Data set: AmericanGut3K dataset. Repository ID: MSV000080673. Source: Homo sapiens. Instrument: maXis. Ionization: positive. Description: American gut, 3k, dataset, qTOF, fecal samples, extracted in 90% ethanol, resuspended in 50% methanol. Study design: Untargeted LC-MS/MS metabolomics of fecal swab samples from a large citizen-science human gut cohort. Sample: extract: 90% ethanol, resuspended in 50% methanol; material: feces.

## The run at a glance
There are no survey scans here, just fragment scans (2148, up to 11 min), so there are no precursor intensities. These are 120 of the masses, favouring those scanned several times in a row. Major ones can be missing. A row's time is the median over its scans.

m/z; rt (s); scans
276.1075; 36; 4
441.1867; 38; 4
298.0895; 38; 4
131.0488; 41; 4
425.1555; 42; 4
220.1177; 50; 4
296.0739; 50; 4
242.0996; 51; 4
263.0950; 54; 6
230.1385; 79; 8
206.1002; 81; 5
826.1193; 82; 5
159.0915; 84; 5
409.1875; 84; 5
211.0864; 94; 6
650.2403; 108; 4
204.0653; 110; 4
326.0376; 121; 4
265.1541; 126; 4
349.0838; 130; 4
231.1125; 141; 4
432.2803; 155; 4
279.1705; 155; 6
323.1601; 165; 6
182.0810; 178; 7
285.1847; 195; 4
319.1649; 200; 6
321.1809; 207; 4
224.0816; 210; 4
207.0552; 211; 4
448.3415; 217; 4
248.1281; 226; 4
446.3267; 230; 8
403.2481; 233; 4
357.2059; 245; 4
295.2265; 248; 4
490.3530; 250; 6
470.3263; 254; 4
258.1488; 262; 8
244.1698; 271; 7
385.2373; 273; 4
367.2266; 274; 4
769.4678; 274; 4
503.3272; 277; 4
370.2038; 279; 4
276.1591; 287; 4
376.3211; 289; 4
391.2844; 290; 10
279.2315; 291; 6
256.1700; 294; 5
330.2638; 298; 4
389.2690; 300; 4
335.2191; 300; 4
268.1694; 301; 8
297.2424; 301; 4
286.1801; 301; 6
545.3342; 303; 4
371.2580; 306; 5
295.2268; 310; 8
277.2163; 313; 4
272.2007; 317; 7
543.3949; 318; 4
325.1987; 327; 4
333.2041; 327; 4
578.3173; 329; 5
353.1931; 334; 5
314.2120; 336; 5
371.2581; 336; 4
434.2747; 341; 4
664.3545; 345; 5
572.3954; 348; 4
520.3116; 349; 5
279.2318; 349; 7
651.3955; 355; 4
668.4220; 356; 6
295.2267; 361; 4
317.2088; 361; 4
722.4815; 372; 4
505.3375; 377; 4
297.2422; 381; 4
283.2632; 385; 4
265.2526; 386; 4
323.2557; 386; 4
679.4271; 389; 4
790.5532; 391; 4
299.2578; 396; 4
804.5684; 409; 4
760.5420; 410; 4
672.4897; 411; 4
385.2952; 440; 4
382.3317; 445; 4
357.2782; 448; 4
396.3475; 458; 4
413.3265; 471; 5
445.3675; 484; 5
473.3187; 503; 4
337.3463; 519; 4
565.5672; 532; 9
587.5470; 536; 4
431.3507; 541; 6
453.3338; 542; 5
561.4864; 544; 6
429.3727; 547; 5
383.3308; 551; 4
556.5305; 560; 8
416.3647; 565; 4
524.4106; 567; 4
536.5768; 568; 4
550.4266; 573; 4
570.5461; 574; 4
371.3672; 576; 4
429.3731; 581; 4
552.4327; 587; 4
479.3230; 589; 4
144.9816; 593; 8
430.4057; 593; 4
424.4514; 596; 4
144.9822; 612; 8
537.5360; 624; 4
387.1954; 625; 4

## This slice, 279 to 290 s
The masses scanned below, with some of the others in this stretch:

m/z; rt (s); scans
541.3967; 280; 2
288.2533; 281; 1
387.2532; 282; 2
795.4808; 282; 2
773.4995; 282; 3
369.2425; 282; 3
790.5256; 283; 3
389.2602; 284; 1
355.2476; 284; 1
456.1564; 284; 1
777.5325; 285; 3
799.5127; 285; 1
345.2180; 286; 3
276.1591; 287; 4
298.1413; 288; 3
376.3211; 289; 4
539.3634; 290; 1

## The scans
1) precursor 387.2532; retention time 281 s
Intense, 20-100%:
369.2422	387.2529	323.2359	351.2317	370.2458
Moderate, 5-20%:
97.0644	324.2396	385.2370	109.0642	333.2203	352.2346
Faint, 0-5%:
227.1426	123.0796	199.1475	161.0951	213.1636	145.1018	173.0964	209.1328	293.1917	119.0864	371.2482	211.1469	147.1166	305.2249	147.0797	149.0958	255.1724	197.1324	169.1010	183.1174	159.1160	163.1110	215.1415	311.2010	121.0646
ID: The ion is C24H35O4+. (p = 1.00).
Annotated peaks: m/z 97.0644 C6H9O+; m/z 109.0642 C7H9O+; m/z 227.1426 C16H19O+ loss of C8H16O3; m/z 323.2359 C23H31O+ loss of CH2O2 + H2O; m/z 333.2203 C24H29O+ loss of 3 H2O; m/z 351.2317 C24H31O2+ loss of 2 H2O; m/z 369.2422 C24H33O3+ loss of H2O; m/z 387.2529 precursor

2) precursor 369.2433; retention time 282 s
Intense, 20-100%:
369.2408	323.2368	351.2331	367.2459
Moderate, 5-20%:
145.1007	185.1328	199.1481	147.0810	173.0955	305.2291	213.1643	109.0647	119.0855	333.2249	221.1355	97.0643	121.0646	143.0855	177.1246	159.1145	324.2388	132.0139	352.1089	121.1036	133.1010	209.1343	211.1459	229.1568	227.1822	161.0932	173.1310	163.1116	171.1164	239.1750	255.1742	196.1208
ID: The ion is C24H33O3+. (p = 1.00). Class: Steroids and steroid derivatives.
Annotated peaks: m/z 97.0643 C6H9O+; m/z 109.0647 C7H9O+; m/z 119.0855 C9H11+; m/z 121.0646 C8H9O+; m/z 133.1010 C10H13+; m/z 143.0855 C11H11+; m/z 145.1007 C11H13+; m/z 147.0810 C10H11O+; m/z 163.1116 C11H15O+; m/z 171.1164 C13H15+ loss of C11H18O3; m/z 173.0955 C12H13O+ loss of C12H20O2; m/z 185.1328 C14H17+ loss of C10H16O3; m/z 199.1481 C15H19+ loss of C9H14O3; m/z 213.1643 C16H21+ loss of C8H12O3; m/z 255.1742 C18H23O+ loss of C6H10O2; m/z 323.2368 C23H31O+ loss of CH2O2; m/z 369.2408 precursor
Ranked candidates for C24H34O4 [M+H-H2O]+: 0.17 3,12-Dioxochol-4-en-24-oic Acid, CC(CCC(=O)O)C1CCC2C3CCC4=CC(=O)CCC4(C)C3CC(=O)C12C; 0.83 not listed

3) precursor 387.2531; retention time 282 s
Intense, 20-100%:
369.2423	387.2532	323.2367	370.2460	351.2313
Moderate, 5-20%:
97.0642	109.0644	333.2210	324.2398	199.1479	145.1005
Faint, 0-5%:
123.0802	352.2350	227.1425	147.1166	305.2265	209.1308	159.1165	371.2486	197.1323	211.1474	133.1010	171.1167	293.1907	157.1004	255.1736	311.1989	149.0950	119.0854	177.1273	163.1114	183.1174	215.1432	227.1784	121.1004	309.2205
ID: The ion is C24H35O4+. (p = 1.00). Class: Steroids and steroid derivatives.
Annotated peaks: m/z 97.0642 C6H9O+; m/z 109.0644 C7H9O+; m/z 123.0802 C8H11O+; m/z 145.1005 C11H13+; m/z 199.1479 C15H19+ loss of C9H16O4; m/z 227.1425 C16H19O+ loss of C8H16O3; m/z 323.2367 C23H31O+ loss of CH2O2 + H2O; m/z 333.2210 C24H29O+ loss of 3 H2O; m/z 351.2313 C24H31O2+ loss of 2 H2O; m/z 369.2423 C24H33O3+ loss of H2O; m/z 387.2532 precursor

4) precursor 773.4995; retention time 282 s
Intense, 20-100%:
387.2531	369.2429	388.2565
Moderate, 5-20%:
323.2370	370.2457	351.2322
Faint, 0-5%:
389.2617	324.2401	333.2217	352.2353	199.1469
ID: The ion is C48H69O8+. (p = 0.93). Class: Steroids and steroid derivatives.
Annotated peaks: m/z 323.2370 C23H31O+; m/z 333.2217 C24H29O+; m/z 351.2322 C24H31O2+; m/z 369.2429 C24H33O3+; m/z 387.2531 C24H35O4+

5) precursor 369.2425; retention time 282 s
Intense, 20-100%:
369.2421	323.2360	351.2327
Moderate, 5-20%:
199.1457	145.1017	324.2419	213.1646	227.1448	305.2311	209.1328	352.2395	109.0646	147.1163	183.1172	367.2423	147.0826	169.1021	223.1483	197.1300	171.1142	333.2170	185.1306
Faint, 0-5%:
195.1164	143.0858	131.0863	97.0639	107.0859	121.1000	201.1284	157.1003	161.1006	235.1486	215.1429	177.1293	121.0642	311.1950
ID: The ion is C24H33O3+. A better scan would help confirm this. (p = 0.95).
Annotated peaks: m/z 97.0639 C6H9O+; m/z 107.0859 C8H11+; m/z 109.0646 C7H9O+; m/z 121.0642 C8H9O+; m/z 121.1000 C9H13+; m/z 143.0858 C11H11+; m/z 145.1017 C11H13+; m/z 147.1163 C11H15+; m/z 157.1003 C12H13+; m/z 183.1172 C14H15+ loss of C10H18O3; m/z 195.1164 C15H15+ loss of C9H18O3; m/z 209.1328 C16H17+ loss of C8H16O3; m/z 215.1429 C15H19O+ loss of C9H14O2; m/z 223.1483 C17H19+ loss of C7H14O3; m/z 235.1486 C18H19+ loss of C6H14O3; m/z 323.2360 C23H31O+ loss of CH2O2; m/z 369.2421 precursor

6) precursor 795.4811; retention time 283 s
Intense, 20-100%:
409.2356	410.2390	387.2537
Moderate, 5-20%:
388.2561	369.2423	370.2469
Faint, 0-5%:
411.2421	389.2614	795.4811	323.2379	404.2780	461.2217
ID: Ion formula probably C48H68NaO8+. (p = 0.77). Class: Steroids and steroid derivatives.
Annotated peaks: m/z 369.2423 C24H33O3+; m/z 387.2537 C24H35O4+; m/z 388.2561 C22H37NaO4+•; m/z 795.4811 precursor

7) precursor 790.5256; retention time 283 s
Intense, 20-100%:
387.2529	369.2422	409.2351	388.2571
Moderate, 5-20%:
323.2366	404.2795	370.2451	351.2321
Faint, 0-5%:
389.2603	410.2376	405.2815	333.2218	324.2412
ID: The ion is C48H72NO8+. This ion alone may not settle the call. (p = 0.91).
Annotated peaks: m/z 323.2366 C23H31O+; m/z 351.2321 C24H31O2+; m/z 369.2422 C24H33O3+; m/z 387.2529 C24H35O4+; m/z 404.2795 C24H38NO4+; m/z 409.2351 C26H33O4+

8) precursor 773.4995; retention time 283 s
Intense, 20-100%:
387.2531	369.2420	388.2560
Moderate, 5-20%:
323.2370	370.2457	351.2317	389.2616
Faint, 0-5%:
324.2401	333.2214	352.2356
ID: The ion is C48H69O8+. (p = 0.93). Class: Steroids and steroid derivatives.
Annotated peaks: m/z 323.2370 C23H31O+; m/z 351.2317 C24H31O2+; m/z 369.2420 C24H33O3+; m/z 387.2531 C24H35O4+

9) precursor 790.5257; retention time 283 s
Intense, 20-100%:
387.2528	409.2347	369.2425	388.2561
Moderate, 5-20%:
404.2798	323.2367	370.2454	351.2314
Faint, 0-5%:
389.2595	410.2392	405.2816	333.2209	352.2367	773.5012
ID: The ion is C48H72NO8+. This ion alone may not settle the call. (p = 0.92).
Annotated peaks: m/z 323.2367 C23H31O+; m/z 351.2314 C24H31O2+; m/z 369.2425 C24H33O3+; m/z 387.2528 C24H35O4+; m/z 404.2798 C24H38NO4+

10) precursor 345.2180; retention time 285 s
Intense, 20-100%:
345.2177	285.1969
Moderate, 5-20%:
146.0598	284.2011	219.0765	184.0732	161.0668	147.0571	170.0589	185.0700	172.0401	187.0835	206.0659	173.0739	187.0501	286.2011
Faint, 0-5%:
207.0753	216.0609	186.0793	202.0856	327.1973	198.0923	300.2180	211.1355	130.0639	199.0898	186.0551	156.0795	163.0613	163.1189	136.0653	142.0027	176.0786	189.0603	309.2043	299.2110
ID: Ion formula probably C20H29N2O3+. A better scan would help confirm this.

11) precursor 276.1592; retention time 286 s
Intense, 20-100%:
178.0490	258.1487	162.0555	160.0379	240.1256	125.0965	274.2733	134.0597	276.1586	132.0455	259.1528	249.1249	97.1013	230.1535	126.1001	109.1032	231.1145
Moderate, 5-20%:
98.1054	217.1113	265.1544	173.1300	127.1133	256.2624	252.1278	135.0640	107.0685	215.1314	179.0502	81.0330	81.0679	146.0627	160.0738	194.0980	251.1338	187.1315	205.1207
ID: Ion C16H22NO3+, likely [M+H]+ of C16H21NO3; structure open.

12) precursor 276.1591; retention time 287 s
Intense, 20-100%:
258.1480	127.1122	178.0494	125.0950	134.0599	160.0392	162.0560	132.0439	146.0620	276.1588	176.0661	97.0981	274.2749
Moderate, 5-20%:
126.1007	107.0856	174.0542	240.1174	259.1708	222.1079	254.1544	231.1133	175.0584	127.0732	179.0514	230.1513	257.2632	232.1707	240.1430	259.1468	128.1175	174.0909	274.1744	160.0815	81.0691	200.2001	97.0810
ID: Ion C16H22NO3+, likely [M+H]+ of C16H21NO3; structure open. (p = 0.76).
Annotated peaks: m/z 81.0691 C6H9+ loss of C10H13NO3; m/z 107.0856 C8H11+ loss of C8H11NO3; m/z 125.0950 C8H13O+ loss of C8H9NO2; m/z 127.1122 C8H15O+ loss of C8H7NO2; m/z 132.0439 C8H6NO+ loss of C8H16O2; m/z 134.0599 C8H8NO+ loss of C8H14O2; m/z 160.0392 C9H6NO2+ loss of C7H16O; m/z 174.0542 C10H8NO2+ loss of C6H14O; m/z 174.0909 C11H12NO+ loss of C5H10O2; m/z 178.0494 C9H8NO3+ loss of C7H14; m/z 258.1480 C16H20NO2+ loss of H2O; m/z 276.1588 precursor
Ranked candidates for C16H21NO3 [M+H]+: 0.28 3-Heptyl-3-hydroxy-2,4(1H,3H)-quinoline-dione, CCCCCCCC1(O)C(=O)c2ccccc2N=C1O; 0.72 not listed

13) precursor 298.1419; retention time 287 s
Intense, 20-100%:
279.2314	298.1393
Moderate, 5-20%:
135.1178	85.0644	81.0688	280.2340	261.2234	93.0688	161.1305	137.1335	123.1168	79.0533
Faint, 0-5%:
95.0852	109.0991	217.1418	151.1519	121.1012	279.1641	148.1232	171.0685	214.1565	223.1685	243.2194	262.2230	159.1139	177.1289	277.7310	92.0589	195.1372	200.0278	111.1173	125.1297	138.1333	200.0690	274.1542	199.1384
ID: Comes out with scan 11, and the two masses fit one molecule, C16H21NO3, as [M+H]+ there and [M+Na]+ here. That would make the ion C16H21NNaO3+.

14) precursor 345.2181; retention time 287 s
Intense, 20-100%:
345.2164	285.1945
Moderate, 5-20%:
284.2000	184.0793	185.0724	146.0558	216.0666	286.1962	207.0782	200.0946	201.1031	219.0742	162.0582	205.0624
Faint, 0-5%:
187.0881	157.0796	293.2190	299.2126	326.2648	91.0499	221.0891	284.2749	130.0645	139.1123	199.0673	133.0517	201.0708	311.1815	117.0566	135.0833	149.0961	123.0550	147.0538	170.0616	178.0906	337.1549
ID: Ion C20H29N2O3+, likely [M+H]+ of C20H28N2O3; structure open. A better scan would help confirm this. (p = 0.77).
Annotated peaks: m/z 91.0499 C2H7N2O2+; m/z 130.0645 C9H8N+; m/z 139.1123 C9H15O+; m/z 284.2000 C19H26NO+ loss of CH3NO2; m/z 285.1945 C18H25N2O+ loss of C2H4O2; m/z 345.2164 precursor

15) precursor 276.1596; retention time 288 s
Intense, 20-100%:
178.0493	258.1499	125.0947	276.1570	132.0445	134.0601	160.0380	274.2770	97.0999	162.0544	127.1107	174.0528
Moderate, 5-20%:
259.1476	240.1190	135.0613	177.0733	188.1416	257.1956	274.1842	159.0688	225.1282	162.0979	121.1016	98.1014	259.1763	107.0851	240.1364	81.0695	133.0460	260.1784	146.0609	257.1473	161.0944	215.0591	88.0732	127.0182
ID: Mass differences fit H2O to 258.1499. Small ions: 121.1016 C9H13+, 107.0851 C8H11+, 81.0695 C6H9+.

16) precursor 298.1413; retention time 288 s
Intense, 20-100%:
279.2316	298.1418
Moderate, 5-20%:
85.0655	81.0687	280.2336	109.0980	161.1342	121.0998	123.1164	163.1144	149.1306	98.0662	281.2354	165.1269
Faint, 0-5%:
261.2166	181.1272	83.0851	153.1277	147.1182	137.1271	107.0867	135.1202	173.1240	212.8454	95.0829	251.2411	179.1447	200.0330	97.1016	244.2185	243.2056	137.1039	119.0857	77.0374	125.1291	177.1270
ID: Appears at about the same time as scan 11, and together they fit one molecule, C16H21NO3, as [M+H]+ there and [M+Na]+ here. The ion is then C16H21NNaO3+.

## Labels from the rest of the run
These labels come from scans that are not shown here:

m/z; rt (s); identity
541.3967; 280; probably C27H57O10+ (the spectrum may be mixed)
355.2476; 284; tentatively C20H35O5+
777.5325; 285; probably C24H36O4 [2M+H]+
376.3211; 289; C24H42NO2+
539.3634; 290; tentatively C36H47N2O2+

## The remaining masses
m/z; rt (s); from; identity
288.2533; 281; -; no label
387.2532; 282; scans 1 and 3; C24H35O4+
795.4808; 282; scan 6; tentatively C48H68NaO8+
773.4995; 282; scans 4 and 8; C48H69O8+
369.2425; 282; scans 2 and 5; C24H33O3+
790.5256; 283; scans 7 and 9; probably C48H72NO8+
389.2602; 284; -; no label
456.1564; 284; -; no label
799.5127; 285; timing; probably [2M+Na]+ of the molecule that gives 777.5325 (C24H36O4)
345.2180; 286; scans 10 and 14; probably C20H28N2O3 [M+H]+
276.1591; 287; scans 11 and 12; probably C16H21NO3 [M+H]+
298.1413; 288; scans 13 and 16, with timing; probably [M+Na]+ of the molecule that gives 276.1591 (C16H21NO3)

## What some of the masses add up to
- At 285 s, 2 masses probably come from one molecule, C24H36O4: 777.5325 [2M+H]+ and 799.5127 [2M+Na]+.
- At 287 s, 2 masses probably come from one molecule, C16H21NO3: 276.1591 [M+H]+ and 298.1413 [M+Na]+.